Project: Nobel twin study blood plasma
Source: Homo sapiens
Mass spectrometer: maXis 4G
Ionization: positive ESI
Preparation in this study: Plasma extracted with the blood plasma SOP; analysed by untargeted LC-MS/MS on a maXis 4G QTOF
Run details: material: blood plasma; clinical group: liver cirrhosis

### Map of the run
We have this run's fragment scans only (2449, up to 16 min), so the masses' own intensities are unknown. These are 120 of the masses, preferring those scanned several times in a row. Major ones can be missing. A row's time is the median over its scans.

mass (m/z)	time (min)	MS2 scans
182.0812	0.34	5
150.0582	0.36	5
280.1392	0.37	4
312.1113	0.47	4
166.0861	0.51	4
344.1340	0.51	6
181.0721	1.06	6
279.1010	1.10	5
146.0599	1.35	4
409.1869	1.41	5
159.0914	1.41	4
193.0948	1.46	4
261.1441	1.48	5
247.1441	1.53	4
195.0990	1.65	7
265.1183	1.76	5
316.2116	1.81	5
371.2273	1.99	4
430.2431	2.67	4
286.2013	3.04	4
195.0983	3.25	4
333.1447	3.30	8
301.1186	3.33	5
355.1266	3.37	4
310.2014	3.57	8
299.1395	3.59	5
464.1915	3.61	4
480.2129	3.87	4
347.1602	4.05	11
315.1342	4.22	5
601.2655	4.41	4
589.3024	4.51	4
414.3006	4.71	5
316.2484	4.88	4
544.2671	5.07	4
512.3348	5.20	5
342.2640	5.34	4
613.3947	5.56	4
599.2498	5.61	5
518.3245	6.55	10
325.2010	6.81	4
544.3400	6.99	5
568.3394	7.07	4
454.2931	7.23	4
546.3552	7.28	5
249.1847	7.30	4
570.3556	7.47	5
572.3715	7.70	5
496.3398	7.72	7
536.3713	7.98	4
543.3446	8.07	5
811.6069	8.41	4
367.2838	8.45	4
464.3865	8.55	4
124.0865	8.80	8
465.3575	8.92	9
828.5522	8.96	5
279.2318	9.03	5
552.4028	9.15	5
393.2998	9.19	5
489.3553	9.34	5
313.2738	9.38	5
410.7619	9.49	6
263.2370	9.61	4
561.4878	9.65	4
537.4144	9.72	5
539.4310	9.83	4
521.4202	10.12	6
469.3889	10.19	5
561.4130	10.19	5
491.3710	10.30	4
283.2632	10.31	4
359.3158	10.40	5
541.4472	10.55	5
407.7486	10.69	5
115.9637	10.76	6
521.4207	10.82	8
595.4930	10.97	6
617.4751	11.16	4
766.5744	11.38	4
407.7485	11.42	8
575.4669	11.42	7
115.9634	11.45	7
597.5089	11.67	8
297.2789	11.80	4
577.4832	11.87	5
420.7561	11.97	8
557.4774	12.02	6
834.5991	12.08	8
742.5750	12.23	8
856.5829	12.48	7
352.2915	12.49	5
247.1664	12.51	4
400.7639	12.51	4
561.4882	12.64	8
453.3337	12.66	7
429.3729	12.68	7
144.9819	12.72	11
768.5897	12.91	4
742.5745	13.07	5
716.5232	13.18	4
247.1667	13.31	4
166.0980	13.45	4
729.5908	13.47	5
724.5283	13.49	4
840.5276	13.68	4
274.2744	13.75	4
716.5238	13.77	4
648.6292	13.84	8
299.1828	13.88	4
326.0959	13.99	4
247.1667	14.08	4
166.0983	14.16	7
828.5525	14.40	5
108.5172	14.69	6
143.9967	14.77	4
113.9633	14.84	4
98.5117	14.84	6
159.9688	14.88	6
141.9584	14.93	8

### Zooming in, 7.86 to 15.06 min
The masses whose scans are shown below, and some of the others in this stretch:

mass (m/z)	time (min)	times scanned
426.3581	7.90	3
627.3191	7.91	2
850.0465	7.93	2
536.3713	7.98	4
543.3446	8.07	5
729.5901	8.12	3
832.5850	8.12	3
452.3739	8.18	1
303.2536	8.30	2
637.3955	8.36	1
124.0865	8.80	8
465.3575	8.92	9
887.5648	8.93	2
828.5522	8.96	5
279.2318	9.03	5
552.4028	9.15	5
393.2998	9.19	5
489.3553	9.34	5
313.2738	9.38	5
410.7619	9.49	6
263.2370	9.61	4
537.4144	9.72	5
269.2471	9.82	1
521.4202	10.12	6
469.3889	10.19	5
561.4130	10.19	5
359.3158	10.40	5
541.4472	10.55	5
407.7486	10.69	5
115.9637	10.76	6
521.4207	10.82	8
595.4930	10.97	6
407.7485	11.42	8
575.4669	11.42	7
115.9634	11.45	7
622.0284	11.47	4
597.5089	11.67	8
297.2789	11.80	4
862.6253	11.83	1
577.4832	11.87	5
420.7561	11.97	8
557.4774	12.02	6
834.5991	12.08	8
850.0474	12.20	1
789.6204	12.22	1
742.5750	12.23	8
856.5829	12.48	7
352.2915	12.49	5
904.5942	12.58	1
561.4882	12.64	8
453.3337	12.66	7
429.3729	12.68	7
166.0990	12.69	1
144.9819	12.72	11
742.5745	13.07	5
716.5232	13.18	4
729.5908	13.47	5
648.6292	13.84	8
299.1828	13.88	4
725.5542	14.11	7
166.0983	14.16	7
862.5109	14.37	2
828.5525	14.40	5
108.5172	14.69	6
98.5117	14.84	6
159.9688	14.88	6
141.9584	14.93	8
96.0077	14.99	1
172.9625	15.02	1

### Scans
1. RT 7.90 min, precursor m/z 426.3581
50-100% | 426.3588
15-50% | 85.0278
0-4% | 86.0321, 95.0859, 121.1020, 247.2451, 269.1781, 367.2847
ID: Composition C25H48NO4+; not identified further.
Peak formulas, by exact mass:
  426.3588: C25H48NO4+ precursor
  85.0278: C4H5O2+

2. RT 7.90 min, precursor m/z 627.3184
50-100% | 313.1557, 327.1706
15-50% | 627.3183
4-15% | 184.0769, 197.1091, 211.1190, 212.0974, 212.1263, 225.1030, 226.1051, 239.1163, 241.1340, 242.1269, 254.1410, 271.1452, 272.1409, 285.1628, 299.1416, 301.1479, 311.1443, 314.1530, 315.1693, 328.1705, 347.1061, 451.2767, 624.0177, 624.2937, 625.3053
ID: Likely formula C36H42N4O6 ([M+H]+, ion C36H43N4O6+). Likely class: Tetrapyrroles and derivatives. This scan alone may not settle the call.
Peak formulas, by exact mass:
  627.3183: C36H43N4O6+ precursor
  347.1061: C25H15O2+
  315.1693: C18H23N2O3+
  314.1530: C22H20NO+
  313.1557: C21H19N3+•
  299.1416: C22H19O+
  285.1628: C22H21+
  239.1163: C15H15N2O+
  211.1190: C9H15N4O2+

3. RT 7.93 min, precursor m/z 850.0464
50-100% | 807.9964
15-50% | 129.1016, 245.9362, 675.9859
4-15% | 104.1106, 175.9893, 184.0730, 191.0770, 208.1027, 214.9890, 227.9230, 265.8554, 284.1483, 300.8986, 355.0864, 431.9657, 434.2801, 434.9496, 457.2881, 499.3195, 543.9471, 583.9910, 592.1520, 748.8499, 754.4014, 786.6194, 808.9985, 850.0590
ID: Neutral losses: C3H6 to 807.9964. Small ions: 129.1016 C6H13N2O+.

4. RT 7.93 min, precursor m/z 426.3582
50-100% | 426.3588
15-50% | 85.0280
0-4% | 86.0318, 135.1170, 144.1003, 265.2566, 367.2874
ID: Composition C25H48NO4+; not identified further. Likely class: Fatty Acyls.
Peak formulas, by exact mass:
  426.3588: C25H48NO4+ precursor
  135.1170: C10H15+
  85.0280: C4H5O2+

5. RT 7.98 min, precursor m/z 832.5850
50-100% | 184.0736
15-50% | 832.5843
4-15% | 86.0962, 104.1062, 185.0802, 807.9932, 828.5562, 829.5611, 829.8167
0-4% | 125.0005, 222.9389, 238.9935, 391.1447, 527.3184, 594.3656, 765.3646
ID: Lipid: PC 40:7 (C48H82NO8P, [M+H]+).
Peak formulas, by exact mass:
  832.5843: C48H83NO8P+ precursor
  185.0802: C9H13O4+
  184.0736: C5H15NO4P+
  104.1062: C5H14NO+
  86.0962: C5H12N+

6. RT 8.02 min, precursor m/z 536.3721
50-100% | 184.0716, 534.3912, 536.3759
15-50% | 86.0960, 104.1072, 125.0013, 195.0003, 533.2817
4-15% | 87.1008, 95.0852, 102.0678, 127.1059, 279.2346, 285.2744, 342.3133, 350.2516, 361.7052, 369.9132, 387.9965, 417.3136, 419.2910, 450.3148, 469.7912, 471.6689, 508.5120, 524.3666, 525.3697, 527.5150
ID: Level 3: LPC 19:1 | C27H54NO7P | [M+H]+.
Peak formulas, by exact mass:
  536.3759: C27H55NO7P+ precursor
  419.2910: C22H44O5P+
  104.1072: C5H14NO+
  95.0852: C7H11+
  86.0960: C5H12N+

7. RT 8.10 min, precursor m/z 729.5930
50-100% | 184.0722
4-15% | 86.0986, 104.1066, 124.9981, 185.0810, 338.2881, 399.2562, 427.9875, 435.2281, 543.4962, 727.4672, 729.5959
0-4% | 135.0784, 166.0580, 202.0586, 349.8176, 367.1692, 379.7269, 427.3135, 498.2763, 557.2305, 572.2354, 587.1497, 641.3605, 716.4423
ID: Level 3: SM 36:2;O2 | C41H81N2O6P | [M+H]+.
Peak formulas, by exact mass:
  729.5959: C41H82N2O6P+ precursor
  184.0722: C5H15NO4P+
  124.9981: C4HN2O3+
  104.1066: C5H14NO+

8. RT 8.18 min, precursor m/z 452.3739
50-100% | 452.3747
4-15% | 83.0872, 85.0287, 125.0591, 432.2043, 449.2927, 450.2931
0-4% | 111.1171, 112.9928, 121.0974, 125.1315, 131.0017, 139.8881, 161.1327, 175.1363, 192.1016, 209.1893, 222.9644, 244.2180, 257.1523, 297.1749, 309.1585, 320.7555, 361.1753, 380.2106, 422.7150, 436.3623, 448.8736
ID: Ion formula probably C27H50NO4+.

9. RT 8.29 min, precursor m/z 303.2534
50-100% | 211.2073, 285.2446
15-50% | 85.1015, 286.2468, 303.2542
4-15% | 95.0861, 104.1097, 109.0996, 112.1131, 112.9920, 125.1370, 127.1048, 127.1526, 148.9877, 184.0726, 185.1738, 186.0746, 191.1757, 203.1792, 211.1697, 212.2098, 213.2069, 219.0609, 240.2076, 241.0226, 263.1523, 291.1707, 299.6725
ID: Composition C17H35O4+; not identified further.

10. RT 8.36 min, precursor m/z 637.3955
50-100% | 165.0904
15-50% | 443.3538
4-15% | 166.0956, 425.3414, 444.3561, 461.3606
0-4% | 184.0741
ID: Likely formula C35H56O10 ([M+H]+, ion C35H57O10+). Likely class: Prenol lipids.
Peak formulas, by exact mass:
  461.3606: C29H49O4+
  425.3414: C29H45O2+
  165.0904: C10H13O2+
Structure candidates for C35H56O10 [M+H]+, most likely first:
  Cc1c(C)c2c(c(C)c1O)CCC(C)(CCCC(C)CCCC(C)CCCC(C)C(=O)OC1OC(C(=O)O)C(O)C(O)C1O)O2 (in silico) 0.10
  none of these 0.90

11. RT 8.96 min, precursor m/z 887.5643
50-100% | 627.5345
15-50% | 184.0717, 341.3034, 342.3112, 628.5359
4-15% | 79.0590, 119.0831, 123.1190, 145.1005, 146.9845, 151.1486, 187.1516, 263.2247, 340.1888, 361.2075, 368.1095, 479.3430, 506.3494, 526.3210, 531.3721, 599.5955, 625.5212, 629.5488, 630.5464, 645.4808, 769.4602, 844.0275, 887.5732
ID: Probably PI 38:4, C47H83O13P, as [M+H]+.
Peak formulas, by exact mass:
  629.5488: C41H73O4+
  627.5345: C41H71O4+
  599.5955: C38H79O4+
  341.3034: C21H41O3+
  151.1486: C11H19+
  146.9845: C4H4O4P+
  145.1005: C11H13+

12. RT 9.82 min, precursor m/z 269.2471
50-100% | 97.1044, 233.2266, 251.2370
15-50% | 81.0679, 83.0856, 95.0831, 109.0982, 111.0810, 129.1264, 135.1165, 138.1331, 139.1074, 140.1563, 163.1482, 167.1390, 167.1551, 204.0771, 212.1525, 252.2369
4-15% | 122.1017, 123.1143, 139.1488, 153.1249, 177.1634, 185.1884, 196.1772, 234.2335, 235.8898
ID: Composition C17H33O2+; not identified further.

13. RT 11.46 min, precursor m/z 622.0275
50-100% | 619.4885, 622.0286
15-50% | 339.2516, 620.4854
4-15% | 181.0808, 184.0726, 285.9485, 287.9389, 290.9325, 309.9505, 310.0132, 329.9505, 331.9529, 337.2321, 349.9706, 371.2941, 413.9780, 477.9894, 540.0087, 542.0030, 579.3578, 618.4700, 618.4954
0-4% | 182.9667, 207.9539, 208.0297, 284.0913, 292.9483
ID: No annotation.

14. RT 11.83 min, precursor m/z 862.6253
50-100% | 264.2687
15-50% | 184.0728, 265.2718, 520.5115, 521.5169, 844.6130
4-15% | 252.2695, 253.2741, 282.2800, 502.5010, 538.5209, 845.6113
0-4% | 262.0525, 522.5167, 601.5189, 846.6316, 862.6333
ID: A weak lead: Hex2Cer 34:1;O2, C46H87NO13, [M+H]+. This scan alone may not settle the call.
Peak formulas, by exact mass:
  844.6130: C46H86NO12+ loss of H2O
  264.2687: C18H34N+

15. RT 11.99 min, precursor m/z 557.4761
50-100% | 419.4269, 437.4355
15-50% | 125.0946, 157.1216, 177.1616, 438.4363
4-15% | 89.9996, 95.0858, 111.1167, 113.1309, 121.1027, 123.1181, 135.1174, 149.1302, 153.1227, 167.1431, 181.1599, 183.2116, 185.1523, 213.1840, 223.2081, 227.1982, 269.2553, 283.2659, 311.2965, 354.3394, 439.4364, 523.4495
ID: Small ions: 167.1431 C11H19O+, 157.1216 C9H17O2+, 111.1167 C8H15+, 95.0858 C7H11+.

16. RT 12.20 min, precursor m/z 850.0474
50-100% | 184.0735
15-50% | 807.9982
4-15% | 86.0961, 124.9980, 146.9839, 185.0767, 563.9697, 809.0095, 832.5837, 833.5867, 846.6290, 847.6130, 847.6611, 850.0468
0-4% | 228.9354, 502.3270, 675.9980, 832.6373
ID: Neutral losses: C3H6 to 807.9982. Small ions: 86.0961 C5H12N+.

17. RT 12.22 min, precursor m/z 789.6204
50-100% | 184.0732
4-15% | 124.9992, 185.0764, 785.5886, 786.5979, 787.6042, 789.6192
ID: Probably PC 36:1, C44H86NO8P, as [M+H]+. The selected precursor is its M+1 isotope peak.

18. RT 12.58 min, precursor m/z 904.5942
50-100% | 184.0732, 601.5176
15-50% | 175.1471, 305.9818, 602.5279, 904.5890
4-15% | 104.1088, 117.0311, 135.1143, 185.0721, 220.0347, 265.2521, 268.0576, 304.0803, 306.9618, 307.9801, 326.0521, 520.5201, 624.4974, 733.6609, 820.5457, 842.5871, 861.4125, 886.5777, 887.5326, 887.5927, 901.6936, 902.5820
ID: Composition C47H87NO13P+; not identified further. This scan alone may not settle the call.
Peak formulas, by exact mass:
  886.5777: C47H85NO12P+ loss of H2O
  842.5871: C46H85NO10P+ loss of CH2O3
  820.5457: C46H79NO9P+
  601.5176: C39H69O4+
  307.9801: C8H7NO10P+
  304.0803: C15H14NO6+
  268.0576: C8H15NO7P+
  265.2521: C18H33O+
  184.0732: C5H15NO4P+
  175.1471: C13H19+

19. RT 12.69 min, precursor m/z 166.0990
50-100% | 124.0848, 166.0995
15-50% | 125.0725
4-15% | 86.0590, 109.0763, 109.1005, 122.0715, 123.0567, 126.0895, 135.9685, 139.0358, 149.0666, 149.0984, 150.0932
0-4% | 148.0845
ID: Small ions: 109.1005 C8H13+, 109.0763 C6H9N2+.

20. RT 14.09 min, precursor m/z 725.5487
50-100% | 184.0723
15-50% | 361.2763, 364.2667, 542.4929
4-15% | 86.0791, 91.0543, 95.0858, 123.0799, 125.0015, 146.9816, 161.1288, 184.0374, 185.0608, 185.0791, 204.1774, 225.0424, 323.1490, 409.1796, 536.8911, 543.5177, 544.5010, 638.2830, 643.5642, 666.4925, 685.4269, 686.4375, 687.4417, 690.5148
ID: Small ions: 123.0799 C8H11O+, 95.0858 C7H11+, 91.0543 C7H7+.

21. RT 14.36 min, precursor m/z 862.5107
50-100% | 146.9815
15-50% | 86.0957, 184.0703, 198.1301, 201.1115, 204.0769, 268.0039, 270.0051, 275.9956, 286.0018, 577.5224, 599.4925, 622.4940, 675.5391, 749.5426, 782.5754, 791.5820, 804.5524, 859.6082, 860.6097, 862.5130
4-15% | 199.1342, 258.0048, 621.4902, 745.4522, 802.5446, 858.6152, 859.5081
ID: Small ions: 86.0957 C5H12N+.

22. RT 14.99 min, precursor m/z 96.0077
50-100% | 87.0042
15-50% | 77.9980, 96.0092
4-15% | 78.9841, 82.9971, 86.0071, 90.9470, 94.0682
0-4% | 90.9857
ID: Ion formula probably C4H2NO2+. May be an in-source fragment. Much of the strong signal is not assigned to this ion.

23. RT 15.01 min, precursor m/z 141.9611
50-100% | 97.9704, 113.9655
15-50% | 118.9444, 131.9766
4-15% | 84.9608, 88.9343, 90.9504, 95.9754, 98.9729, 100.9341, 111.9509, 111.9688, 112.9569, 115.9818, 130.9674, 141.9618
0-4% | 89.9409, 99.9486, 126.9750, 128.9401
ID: Likely inorganic or metal-containing ion.

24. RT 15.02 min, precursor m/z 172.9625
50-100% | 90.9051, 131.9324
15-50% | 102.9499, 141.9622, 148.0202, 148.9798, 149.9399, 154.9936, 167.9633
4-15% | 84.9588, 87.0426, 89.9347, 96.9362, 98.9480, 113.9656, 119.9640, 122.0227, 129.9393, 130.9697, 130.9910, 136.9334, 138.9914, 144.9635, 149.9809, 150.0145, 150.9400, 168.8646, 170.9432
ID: Likely inorganic or metal-containing ion.

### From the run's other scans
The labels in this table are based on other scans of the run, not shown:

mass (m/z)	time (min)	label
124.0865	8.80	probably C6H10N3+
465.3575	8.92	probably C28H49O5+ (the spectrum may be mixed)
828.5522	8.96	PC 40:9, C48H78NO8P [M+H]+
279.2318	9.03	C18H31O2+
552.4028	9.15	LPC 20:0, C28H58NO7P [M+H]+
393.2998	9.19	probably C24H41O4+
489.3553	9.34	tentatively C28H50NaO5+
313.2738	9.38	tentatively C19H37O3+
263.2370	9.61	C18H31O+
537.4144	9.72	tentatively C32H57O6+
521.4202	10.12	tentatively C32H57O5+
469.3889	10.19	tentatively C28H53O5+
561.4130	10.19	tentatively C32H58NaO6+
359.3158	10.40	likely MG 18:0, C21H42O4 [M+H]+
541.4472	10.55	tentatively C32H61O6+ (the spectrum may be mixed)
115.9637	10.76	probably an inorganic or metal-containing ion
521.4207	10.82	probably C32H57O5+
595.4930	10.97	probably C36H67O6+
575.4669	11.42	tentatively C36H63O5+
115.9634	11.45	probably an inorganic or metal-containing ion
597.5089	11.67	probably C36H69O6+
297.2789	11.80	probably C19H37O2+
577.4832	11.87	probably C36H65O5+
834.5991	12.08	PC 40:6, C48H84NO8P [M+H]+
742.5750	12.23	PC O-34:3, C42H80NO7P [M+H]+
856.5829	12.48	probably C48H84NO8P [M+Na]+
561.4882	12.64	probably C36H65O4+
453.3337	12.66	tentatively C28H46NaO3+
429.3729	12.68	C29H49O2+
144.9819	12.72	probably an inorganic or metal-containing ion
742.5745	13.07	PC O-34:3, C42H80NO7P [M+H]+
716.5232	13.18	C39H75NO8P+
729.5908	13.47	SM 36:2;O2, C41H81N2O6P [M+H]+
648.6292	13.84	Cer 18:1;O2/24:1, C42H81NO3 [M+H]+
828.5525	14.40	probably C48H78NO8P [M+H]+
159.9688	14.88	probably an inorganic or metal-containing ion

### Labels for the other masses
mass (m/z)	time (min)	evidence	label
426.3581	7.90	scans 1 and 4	C25H48NO4+
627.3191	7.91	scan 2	probably C36H42N4O6 [M+H]+
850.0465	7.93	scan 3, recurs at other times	unknown (perhaps background, or a peak's tail)
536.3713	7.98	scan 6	LPC 19:1, C27H54NO7P [M+H]+
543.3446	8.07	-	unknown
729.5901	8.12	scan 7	SM 36:2;O2, C41H81N2O6P [M+H]+
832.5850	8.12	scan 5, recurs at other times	PC 40:7, C48H82NO8P [M+H]+ (perhaps background, or a peak's tail)
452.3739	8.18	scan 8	tentatively C27H50NO4+
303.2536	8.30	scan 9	probably C17H35O4+
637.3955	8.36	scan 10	probably C35H56O10 [M+H]+
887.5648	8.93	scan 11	likely PI 38:4, C47H83O13P [M+H]+
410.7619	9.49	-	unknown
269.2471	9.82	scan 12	probably C17H33O2+
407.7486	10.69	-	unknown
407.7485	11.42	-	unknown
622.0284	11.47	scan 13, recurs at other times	unknown (perhaps background, or a peak's tail)
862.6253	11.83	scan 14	tentatively Hex2Cer 34:1;O2, C46H87NO13 [M+H]+
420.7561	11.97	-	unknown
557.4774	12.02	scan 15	unknown
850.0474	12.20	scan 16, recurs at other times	unknown (perhaps background, or a peak's tail)
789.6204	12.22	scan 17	perhaps an isotope peak of C44H87NO8P+
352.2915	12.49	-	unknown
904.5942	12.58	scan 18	probably C47H87NO13P+
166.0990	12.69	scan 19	unknown
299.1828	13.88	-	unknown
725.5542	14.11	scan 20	unknown
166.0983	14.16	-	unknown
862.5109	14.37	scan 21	unknown
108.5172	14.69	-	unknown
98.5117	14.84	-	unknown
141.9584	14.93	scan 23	probably an inorganic or metal-containing ion
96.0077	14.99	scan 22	tentatively C4H2NO2+ (the spectrum may be mixed)
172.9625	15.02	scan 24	probably an inorganic or metal-containing ion